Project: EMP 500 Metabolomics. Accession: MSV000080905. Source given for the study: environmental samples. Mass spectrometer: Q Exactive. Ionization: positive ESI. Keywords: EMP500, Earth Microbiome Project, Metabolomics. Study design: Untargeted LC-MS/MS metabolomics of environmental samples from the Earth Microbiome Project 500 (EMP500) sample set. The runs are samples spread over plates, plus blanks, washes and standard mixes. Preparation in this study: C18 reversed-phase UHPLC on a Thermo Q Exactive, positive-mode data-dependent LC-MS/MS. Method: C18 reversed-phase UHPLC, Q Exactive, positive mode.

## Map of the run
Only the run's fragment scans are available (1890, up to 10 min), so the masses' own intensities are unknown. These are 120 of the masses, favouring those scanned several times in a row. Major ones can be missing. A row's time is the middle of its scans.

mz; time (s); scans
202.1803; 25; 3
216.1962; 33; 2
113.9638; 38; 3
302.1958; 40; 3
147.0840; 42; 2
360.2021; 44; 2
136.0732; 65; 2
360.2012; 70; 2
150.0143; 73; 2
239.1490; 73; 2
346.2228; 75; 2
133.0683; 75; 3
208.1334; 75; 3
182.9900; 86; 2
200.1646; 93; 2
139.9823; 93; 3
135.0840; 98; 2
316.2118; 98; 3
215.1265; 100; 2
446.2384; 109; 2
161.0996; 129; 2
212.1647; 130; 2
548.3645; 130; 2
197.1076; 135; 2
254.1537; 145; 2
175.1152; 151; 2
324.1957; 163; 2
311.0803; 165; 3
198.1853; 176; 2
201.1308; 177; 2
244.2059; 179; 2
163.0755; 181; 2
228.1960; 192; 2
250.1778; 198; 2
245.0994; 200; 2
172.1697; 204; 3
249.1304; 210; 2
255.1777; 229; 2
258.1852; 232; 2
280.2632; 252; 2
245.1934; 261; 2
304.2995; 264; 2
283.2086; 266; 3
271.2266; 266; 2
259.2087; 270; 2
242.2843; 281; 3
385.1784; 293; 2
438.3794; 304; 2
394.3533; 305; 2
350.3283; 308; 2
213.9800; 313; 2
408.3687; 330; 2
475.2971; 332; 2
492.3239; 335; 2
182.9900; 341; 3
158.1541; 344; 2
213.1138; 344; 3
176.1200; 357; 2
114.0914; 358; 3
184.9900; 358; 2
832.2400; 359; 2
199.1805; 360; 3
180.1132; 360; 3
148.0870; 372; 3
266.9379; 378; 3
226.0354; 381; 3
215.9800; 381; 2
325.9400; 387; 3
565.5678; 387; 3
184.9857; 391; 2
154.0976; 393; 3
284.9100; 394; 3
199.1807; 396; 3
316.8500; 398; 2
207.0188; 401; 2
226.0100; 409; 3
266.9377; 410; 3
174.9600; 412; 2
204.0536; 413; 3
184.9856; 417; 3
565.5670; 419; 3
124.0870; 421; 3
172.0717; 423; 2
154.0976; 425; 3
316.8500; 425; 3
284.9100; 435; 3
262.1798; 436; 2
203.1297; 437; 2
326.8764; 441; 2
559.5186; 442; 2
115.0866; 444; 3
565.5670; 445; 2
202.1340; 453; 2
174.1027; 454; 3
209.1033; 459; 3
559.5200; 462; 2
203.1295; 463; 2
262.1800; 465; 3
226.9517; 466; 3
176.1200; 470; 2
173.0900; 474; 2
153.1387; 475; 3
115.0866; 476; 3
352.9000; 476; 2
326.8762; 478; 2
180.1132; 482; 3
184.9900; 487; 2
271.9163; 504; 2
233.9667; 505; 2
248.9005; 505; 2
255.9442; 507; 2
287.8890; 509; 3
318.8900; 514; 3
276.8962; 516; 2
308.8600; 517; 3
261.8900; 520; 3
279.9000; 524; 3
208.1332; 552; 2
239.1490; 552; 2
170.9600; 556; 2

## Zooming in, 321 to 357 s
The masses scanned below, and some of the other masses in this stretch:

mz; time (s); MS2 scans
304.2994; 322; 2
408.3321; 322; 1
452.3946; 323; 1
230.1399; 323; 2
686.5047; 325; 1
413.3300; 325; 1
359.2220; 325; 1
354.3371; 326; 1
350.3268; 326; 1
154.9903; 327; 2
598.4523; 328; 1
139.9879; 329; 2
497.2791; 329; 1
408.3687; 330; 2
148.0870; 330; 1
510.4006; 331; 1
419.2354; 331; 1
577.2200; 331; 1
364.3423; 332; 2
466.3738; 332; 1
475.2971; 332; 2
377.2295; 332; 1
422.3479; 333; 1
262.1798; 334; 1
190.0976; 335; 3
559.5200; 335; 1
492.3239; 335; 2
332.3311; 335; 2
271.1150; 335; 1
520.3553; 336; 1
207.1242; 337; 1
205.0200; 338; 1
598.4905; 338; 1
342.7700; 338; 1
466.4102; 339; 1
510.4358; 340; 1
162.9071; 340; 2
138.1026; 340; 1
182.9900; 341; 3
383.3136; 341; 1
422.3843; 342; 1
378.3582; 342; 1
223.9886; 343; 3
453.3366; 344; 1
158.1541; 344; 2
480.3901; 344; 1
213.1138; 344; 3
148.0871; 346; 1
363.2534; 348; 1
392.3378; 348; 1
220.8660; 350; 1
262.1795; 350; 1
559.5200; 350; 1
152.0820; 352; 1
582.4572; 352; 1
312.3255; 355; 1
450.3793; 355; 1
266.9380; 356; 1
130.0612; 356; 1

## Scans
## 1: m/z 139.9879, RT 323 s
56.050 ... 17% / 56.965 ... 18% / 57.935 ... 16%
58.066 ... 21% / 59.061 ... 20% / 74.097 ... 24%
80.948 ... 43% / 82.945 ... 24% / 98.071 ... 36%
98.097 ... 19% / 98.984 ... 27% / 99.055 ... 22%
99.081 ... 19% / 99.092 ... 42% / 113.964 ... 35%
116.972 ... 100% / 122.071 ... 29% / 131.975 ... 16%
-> Likely inorganic or metal-containing ion. A better scan would help confirm this. (p = 0.78)

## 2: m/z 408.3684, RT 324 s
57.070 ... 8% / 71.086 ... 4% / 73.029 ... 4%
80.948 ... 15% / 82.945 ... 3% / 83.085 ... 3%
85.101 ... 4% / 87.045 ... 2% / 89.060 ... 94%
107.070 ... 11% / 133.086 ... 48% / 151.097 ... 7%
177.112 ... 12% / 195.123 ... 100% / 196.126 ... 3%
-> Tentatively 2-[2-[2-(2-tetradecoxyethoxy)ethoxy]ethoxy]ethanol, CCCCCCCCCCCCCCOCCOCCOCCOCCO or a related isomer (C22H46O5, [M+NH4]+). (p = 0.63).
Annotated peaks:
57.070 C4H9+
73.029 C3H5O2+
85.101 C6H13+
107.070 C4H11O3+
151.097 C6H15O4+
195.123 C8H19O5+

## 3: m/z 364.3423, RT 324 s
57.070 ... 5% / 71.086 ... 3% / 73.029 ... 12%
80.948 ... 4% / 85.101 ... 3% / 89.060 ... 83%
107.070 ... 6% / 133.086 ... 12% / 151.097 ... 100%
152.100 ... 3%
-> Tentatively 2-[2-(2-tetradecoxyethoxy)ethoxy]ethanol, CCCCCCCCCCCCCCOCCOCCOCCO or a related isomer (C20H42O4, [M+NH4]+). (p = 0.59).
Annotated peaks:
57.070 C4H9+
73.029 C3H5O2+
107.070 C4H11O3+
151.097 C6H15O4+

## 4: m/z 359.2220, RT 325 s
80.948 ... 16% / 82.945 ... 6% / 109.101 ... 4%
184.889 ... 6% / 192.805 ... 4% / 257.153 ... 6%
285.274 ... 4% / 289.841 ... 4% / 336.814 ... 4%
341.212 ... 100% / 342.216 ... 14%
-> Ion C22H31O4+, likely [M+H]+ of C22H30O4; structure open. A better scan would help confirm this. (p = 0.80).
Annotated peaks:
109.101 C8H13+
257.153 C17H21O2+
341.212 C22H29O3+ loss of H2O
Ranked candidates for C22H30O4 [M+H]+:
delta(9)-Tetrahydrocannabinolic acid, CCCCCc1cc2c(c(O)c1C(=O)O)C1C=C(C)CCC1C(C)(C)O2 (0.23)
CCCCCc1cc2c(c(O)c1C(=O)O)C1C3C(CCC3(C)O2)C1(C)C (0.07)
CCCCCc1cc(O)c2c(c1C(=O)O)OC(C)(C)C1CC=C(C)CC21 (0.05)
Thca-b, CCCCCc1cc(O)c2c(c1C(=O)O)OC(C)(C)C1CCC(C)=CC21 (0.04)
CCCCCc1cc2c(c(O)c1C(=O)O)C1CC(C)=CCC1C(C)(C)O2 (0.04)
none of these (0.57)

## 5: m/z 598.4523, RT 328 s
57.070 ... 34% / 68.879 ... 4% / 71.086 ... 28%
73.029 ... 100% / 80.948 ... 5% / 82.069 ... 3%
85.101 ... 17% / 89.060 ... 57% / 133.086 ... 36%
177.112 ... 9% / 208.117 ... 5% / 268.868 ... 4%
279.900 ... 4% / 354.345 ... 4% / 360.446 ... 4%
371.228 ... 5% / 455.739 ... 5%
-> Tentative composition C30H64NO10+. (p = 0.60).
Annotated peaks:
57.070 C4H9+
71.086 C5H11+
73.029 C3H5O2+
85.101 C6H13+
89.060 C4H9O2+
133.086 C6H13O3+
177.112 C8H17O4+
371.228 C16H35O9+
Ranked candidates for C30H60O10 [M+NH4]+:
CCCCCCCCCCCCCC(=O)OCCOCCOCCOCCOCCOCCOCCOCCO (0.16)
CCCCCCCCCCCCOCCOCCOCCOCCOCCOCCOCCOCCOC(C)=O (0.03)
none of these (0.81)

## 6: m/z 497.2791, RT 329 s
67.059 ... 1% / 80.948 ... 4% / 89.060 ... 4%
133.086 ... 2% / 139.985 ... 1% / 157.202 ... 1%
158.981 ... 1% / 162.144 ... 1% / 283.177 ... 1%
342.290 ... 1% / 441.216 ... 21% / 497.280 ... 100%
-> [M+H]+ of C24H40N4O5S; best candidate, uncertain: Cc1c(C)c(S(=O)(=O)NC(N)=NCCCC(N)C(=O)OC(C)(C)C)c(C)c2c1OC(C)(C)CC2. A better scan would help confirm this. (p = 0.51).
Annotated peaks:
283.177 C13H23N4O3+
342.290 C22H36N3+
441.216 C20H33N4O5S+ loss of C4H8
497.280 C24H41N4O5S+ precursor
Ranked candidates for C24H40N4O5S [M+H]+:
Cc1c(C)c(S(=O)(=O)NC(N)=NCCCC(N)C(=O)OC(C)(C)C)c(C)c2c1OC(C)(C)CC2 (0.51)
none of these (0.49)

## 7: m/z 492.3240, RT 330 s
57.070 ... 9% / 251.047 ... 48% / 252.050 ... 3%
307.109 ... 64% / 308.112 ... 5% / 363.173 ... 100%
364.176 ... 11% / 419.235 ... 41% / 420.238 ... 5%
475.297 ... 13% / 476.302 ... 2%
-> [M+NH4]+ of C28H43O4P; best candidate, uncertain: bis(2,4-ditert-butylphenyl) hydrogen phosphate, CC(C)(C)c1ccc(OP(=O)(O)Oc2ccc(C(C)(C)C)cc2C(C)(C)C)c(C(C)(C)C)c1. (p = 0.64).
Annotated peaks:
57.070 C4H9+
251.047 C12H12O4P+
307.109 C16H20O4P+
363.173 C20H28O4P+
419.235 C24H36O4P+ loss of C4H11N
475.297 C28H44O4P+ loss of NH3
Ranked candidates for C28H43O4P [M+NH4]+:
bis(2,4-ditert-butylphenyl) hydrogen phosphate, CC(C)(C)c1ccc(OP(=O)(O)Oc2ccc(C(C)(C)C)cc2C(C)(C)C)c(C(C)(C)C)c1 (0.64)
bis(2,6-ditert-butylphenyl) hydrogen phosphate, CC(C)(C)c1cccc(C(C)(C)C)c1OP(=O)(O)Oc1c(C(C)(C)C)cccc1C(C)(C)C (0.04)
bis(3,5-ditert-butylphenyl) hydrogen phosphate, CC(C)(C)c1cc(OP(=O)(O)Oc2cc(C(C)(C)C)cc(C(C)(C)C)c2)cc(C(C)(C)C)c1 (0.03)
none of these (0.29)

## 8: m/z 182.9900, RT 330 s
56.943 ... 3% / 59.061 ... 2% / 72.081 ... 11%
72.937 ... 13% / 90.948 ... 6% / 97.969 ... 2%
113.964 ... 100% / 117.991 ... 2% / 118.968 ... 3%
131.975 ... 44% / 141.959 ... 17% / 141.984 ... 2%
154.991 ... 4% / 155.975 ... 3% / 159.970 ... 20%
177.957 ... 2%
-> Likely inorganic or metal-containing ion. A better scan would help confirm this. (p = 0.78)

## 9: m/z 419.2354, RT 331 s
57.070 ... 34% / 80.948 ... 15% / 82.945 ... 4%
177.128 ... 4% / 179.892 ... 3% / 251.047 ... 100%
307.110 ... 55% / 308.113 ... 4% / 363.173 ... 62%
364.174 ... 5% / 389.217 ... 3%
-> Tentatively CC(C)(C)c1ccc(OP(=O)(O)Oc2ccccc2C(C)(C)C)c(C(C)(C)C)c1 or a related isomer (C24H35O4P, [M+H]+). (p = 0.51).
Annotated peaks:
57.070 C4H9+
177.128 C12H17O+
251.047 C12H12O4P+
307.110 C16H20O4P+
363.173 C20H28O4P+ loss of C4H8
Ranked candidates for C24H35O4P [M+H]+:
CC(C)(C)c1ccc(OP(=O)(O)Oc2ccccc2C(C)(C)C)c(C(C)(C)C)c1 (0.22)
CC(C)(C)c1ccc(OP(=O)(O)Oc2ccc(C(C)(C)C)cc2C(C)(C)C)cc1 (in silico) (0.05)
none of these (0.73)

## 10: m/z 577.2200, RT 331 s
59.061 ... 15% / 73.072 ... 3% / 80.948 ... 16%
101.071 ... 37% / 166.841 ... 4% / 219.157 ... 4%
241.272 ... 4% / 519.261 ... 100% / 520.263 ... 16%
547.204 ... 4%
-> Small ions: 101.071 C4H9N2O+, 59.061 C2H7N2+. No formula scored well. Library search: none.

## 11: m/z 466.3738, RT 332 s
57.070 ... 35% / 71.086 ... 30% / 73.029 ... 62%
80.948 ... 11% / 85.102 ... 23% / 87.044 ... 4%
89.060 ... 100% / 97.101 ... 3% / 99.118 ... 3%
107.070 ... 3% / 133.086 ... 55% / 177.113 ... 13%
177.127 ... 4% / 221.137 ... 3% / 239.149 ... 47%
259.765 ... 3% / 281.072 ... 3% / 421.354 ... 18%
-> Ion C24H52NO7+, likely [M+NH4]+ of C24H48O7; structure open. A better scan would help confirm this. (p = 0.88).
Annotated peaks:
57.070 C4H9+
71.086 C5H11+
73.029 C3H5O2+
85.102 C6H13+
177.127 C12H17O+
239.149 C10H23O6+
421.354 C23H49O6+ loss of CH3NO
Ranked candidates for C24H48O7 [M+NH4]+:
CCCCCCCCCCCCCOCCOCCOCCOCCOCC(=O)OC (0.45)
CCCCCCCCCCCCCOCCOCCOCCOCCOCCC(=O)O (0.14)
none of these (0.41)

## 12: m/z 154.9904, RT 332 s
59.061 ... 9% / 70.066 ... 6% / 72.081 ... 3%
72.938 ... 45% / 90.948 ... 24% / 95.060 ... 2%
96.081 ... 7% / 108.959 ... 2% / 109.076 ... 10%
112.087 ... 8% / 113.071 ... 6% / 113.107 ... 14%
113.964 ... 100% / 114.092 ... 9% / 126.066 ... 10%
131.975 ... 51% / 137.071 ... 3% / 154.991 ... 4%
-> Likely inorganic or metal-containing ion. (p = 0.80)

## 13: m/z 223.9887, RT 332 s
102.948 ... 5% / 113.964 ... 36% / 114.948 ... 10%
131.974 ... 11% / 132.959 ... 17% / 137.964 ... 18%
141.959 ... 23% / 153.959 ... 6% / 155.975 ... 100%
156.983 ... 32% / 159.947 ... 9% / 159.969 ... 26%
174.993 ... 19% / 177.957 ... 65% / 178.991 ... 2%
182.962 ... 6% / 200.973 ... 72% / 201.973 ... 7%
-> Likely inorganic or metal-containing ion. (p = 0.80)

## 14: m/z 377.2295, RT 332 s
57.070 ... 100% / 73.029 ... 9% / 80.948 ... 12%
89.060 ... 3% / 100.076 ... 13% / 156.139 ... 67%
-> Tentative composition C20H34NaO5+. This ion alone may not settle the call. (p = 0.75).
Annotated peaks:
57.070 C4H9+
73.029 C3H5O2+

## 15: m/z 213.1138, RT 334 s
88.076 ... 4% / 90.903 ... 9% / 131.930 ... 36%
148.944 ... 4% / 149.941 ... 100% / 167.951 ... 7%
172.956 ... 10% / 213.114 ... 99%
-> Likely inorganic or metal-containing ion. (p = 0.80)

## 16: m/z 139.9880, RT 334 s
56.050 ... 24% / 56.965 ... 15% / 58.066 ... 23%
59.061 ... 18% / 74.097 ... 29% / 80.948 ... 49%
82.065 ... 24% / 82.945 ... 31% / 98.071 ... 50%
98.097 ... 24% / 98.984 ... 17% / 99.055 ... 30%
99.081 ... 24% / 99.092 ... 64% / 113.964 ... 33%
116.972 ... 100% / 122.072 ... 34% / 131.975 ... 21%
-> Likely inorganic or metal-containing ion. A better scan would help confirm this. (p = 0.78)

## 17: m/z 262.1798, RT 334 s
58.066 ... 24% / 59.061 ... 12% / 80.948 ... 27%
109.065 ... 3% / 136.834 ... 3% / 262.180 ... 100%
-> Small ions: 59.061 C2H7N2+, 58.066 C3H8N+. No formula scored well. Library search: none.

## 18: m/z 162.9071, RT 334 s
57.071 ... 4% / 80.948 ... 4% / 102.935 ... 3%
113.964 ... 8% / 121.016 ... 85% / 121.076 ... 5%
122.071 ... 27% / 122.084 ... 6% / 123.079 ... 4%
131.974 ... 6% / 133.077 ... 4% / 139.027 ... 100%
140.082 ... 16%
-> No formula scored well. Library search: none.

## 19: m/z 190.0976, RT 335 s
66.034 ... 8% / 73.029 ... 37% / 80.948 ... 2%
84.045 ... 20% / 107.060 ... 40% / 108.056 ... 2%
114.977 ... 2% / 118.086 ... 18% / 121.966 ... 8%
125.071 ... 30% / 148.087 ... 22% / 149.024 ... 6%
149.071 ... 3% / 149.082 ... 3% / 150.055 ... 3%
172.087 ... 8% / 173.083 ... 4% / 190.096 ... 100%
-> Precursor loses H2O to 172.087, C2H2O to 148.087. Small ions: 148.087 C8H10N3+, 107.060 C6H7N2+, 84.045 C4H6NO+, 66.034 C4H4N+. Commonly read as 84.045 (glutamate or glutamine fragment), though other structures fit. No formula scored well. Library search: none.

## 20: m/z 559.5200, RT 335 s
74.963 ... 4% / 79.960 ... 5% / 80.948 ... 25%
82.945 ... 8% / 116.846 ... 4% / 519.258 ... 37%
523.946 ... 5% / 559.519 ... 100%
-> Likely inorganic or metal-containing ion. A better scan would help confirm this. (p = 0.78)

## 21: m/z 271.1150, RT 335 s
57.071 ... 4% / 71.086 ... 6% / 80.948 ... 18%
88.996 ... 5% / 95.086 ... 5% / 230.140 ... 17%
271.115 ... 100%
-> Likely inorganic or metal-containing ion. A better scan would help confirm this. (p = 0.78)

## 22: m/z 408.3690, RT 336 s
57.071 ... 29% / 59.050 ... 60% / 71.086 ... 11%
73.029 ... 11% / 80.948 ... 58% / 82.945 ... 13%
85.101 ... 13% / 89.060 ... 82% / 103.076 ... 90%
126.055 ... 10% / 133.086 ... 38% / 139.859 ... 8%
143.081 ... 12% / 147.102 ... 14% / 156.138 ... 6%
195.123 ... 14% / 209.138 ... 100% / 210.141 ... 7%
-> Tentative composition C22H50NO5+. (p = 0.64). Class: Organooxygen compounds.
Annotated peaks:
57.071 C4H9+
59.050 C3H7O+
71.086 C5H11+
73.029 C3H5O2+
85.101 C6H13+
103.076 C5H11O2+
147.102 C7H15O3+
156.138 C9H18NO+
195.123 C8H19O5+
209.138 C9H21O5+
Ranked candidates for C22H46O5 [M+NH4]+:
1-[2-[2-[2-(2-methoxyethoxy)ethoxy]ethoxy]ethoxy]tridecane, CCCCCCCCCCCCCOCCOCCOCCOCCOC (0.34)
none of these (0.66)

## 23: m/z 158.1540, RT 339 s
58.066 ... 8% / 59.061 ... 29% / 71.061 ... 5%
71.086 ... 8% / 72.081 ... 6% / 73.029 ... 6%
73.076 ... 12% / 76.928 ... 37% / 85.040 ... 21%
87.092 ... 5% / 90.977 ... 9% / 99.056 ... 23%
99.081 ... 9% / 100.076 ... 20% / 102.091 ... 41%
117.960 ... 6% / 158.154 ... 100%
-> Ion C9H20NO+, likely [M+H]+ of C9H19NO; structure open.

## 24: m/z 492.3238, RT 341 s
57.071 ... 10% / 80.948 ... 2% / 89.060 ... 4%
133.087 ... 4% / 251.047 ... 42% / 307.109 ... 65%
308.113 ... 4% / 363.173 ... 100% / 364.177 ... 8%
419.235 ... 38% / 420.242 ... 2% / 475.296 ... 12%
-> [M+NH4]+ of C28H43O4P; best candidate, uncertain: bis(2,4-ditert-butylphenyl) hydrogen phosphate, CC(C)(C)c1ccc(OP(=O)(O)Oc2ccc(C(C)(C)C)cc2C(C)(C)C)c(C(C)(C)C)c1. (p = 0.64). Class: Organic phosphoric acids and derivatives.
Annotated peaks:
57.071 C4H9+
251.047 C12H12O4P+
307.109 C16H20O4P+
363.173 C20H28O4P+
419.235 C24H36O4P+ loss of C4H11N
475.296 C28H44O4P+ loss of NH3
Ranked candidates for C28H43O4P [M+NH4]+:
bis(2,4-ditert-butylphenyl) hydrogen phosphate, CC(C)(C)c1ccc(OP(=O)(O)Oc2ccc(C(C)(C)C)cc2C(C)(C)C)c(C(C)(C)C)c1 (0.64)
bis(2,6-ditert-butylphenyl) hydrogen phosphate, CC(C)(C)c1cccc(C(C)(C)C)c1OP(=O)(O)Oc1c(C(C)(C)C)cccc1C(C)(C)C (0.04)
bis(3,5-ditert-butylphenyl) hydrogen phosphate, CC(C)(C)c1cc(OP(=O)(O)Oc2cc(C(C)(C)C)cc(C(C)(C)C)c2)cc(C(C)(C)C)c1 (0.03)
none of these (0.29)

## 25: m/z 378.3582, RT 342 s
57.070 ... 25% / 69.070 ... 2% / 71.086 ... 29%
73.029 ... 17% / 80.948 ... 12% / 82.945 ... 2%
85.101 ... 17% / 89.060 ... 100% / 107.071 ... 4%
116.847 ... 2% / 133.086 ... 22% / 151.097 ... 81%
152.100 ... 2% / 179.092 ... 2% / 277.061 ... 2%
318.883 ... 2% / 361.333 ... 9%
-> Ion C21H48NO4+, likely [M+NH4]+ of C21H44O4; structure open. (p = 0.95).
Annotated peaks:
57.070 C4H9+
71.086 C5H11+
73.029 C3H5O2+
85.101 C6H13+
107.071 C4H11O3+
151.097 C6H15O4+
361.333 C21H45O4+ loss of NH3
Ranked candidates for C21H44O4 [M+NH4]+:
2-[2-(2-pentadecoxyethoxy)ethoxy]ethanol, CCCCCCCCCCCCCCCOCCOCCOCCO (0.56)
none of these (0.44)

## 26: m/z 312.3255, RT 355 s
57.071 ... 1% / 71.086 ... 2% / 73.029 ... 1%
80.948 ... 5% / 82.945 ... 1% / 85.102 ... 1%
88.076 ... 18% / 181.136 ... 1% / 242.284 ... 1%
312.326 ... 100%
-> Ion C20H42NO+, likely [M+H]+ of C20H41NO; structure open. (p = 0.95).
Annotated peaks:
57.071 C4H9+
71.086 C5H11+
85.102 C6H13+
88.076 C4H10NO+
242.284 C16H36N+ loss of C4H6O
312.326 C20H42NO+ precursor
Ranked candidates for C20H41NO [M+H]+:
N-hexadecylbutanamide, CCCCCCCCCCCCCCCCNC(=O)CCC (0.35)
N-hexadecyl-2-methylpropanamide, CCCCCCCCCCCCCCCCNC(=O)C(C)C (0.04)
none of these (0.61)

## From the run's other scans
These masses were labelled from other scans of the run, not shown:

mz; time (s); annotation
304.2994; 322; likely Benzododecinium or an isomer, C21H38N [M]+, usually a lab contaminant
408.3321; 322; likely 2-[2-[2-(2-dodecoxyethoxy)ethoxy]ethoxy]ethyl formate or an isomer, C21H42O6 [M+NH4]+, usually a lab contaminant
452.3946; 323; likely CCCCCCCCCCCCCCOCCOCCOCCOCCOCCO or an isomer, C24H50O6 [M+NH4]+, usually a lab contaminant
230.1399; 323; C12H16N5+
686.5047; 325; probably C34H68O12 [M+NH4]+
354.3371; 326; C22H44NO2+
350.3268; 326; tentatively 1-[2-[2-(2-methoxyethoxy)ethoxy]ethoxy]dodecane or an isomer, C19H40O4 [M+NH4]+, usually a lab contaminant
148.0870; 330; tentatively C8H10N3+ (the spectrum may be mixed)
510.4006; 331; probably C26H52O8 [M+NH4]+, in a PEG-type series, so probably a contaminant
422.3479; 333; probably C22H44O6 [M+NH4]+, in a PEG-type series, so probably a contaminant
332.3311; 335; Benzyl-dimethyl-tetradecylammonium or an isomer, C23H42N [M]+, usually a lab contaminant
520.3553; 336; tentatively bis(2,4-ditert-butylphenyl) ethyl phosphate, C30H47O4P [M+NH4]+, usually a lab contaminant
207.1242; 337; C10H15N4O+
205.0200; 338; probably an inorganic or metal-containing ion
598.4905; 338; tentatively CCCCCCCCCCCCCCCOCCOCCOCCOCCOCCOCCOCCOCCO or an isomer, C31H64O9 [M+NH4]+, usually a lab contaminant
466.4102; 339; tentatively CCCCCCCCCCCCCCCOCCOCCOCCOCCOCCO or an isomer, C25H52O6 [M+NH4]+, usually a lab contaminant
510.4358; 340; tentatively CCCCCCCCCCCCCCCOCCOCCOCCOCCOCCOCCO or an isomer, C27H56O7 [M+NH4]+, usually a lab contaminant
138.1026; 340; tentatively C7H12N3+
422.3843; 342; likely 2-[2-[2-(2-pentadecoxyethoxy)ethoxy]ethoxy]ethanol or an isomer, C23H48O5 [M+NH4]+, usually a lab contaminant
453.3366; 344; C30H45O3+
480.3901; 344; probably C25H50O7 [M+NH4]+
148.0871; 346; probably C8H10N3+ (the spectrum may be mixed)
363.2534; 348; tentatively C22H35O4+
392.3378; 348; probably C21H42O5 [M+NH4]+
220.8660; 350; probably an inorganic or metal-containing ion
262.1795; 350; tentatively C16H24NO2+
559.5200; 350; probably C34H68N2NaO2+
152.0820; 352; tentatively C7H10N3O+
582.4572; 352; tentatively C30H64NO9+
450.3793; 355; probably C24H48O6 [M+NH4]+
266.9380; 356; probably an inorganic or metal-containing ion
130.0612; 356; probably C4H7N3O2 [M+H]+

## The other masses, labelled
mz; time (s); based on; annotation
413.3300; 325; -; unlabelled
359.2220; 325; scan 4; probably C22H30O4 [M+H]+
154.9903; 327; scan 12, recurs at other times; probably an inorganic or metal-containing ion (perhaps background, or a peak's tail)
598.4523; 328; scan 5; tentatively C30H64NO10+, in a PEG-type series, so probably a contaminant
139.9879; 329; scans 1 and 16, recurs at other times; probably an inorganic or metal-containing ion (perhaps background, or a peak's tail)
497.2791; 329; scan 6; tentatively Cc1c(C)c(S(=O)(=O)NC(N)=NCCCC(N)C(=O)OC(C)(C)C)c(C)c2c1OC(C)(C)CC2, C24H40N4O5S [M+H]+
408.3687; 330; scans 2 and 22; tentatively 2-[2-[2-(2-tetradecoxyethoxy)ethoxy]ethoxy]ethanol or an isomer, C22H46O5 [M+NH4]+, usually a lab contaminant
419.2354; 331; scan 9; tentatively CC(C)(C)c1ccc(OP(=O)(O)Oc2ccccc2C(C)(C)C)c(C(C)(C)C)c1 or an isomer, C24H35O4P [M+H]+, usually a lab contaminant
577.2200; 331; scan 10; unlabelled
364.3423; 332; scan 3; tentatively 2-[2-(2-tetradecoxyethoxy)ethoxy]ethanol or an isomer, C20H42O4 [M+NH4]+, usually a lab contaminant
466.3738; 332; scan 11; probably C24H48O7 [M+NH4]+, in a PEG-type series, so probably a contaminant
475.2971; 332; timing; probably [M+H]+ of the molecule that gives 492.3239 (C28H43O4P), usually a lab contaminant
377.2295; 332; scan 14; tentatively C20H34NaO5+
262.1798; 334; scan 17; unlabelled
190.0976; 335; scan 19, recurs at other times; unlabelled (perhaps background, or a peak's tail)
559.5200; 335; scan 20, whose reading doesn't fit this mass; unlabelled
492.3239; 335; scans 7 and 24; tentatively bis(2,4-ditert-butylphenyl) hydrogen phosphate, C28H43O4P [M+NH4]+, usually a lab contaminant
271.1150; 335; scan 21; probably an inorganic or metal-containing ion
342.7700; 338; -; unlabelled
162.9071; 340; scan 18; unlabelled
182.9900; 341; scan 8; probably an inorganic or metal-containing ion
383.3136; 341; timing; probably [M+Na]+ of the molecule that gives 378.3582 (C21H44O4), in a PEG-type series, so probably a contaminant
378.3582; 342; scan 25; probably C21H44O4 [M+NH4]+, in a PEG-type series, so probably a contaminant
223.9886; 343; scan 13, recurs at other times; probably an inorganic or metal-containing ion (perhaps background, or a peak's tail)
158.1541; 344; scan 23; probably C9H19NO [M+H]+
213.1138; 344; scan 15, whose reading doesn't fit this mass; unlabelled
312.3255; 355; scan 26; probably C20H41NO [M+H]+

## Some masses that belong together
- At 335 s, 2 masses probably come from one molecule, tentatively bis(2,4-ditert-butylphenyl) hydrogen phosphate (C28H43O4P), usually a lab contaminant: 492.3239 [M+NH4]+ and 475.2971 [M+H]+.
- At 342 s, 2 masses probably come from one molecule, C21H44O4, in a PEG-type series, so probably a contaminant: 378.3582 [M+NH4]+ and 383.3136 [M+Na]+.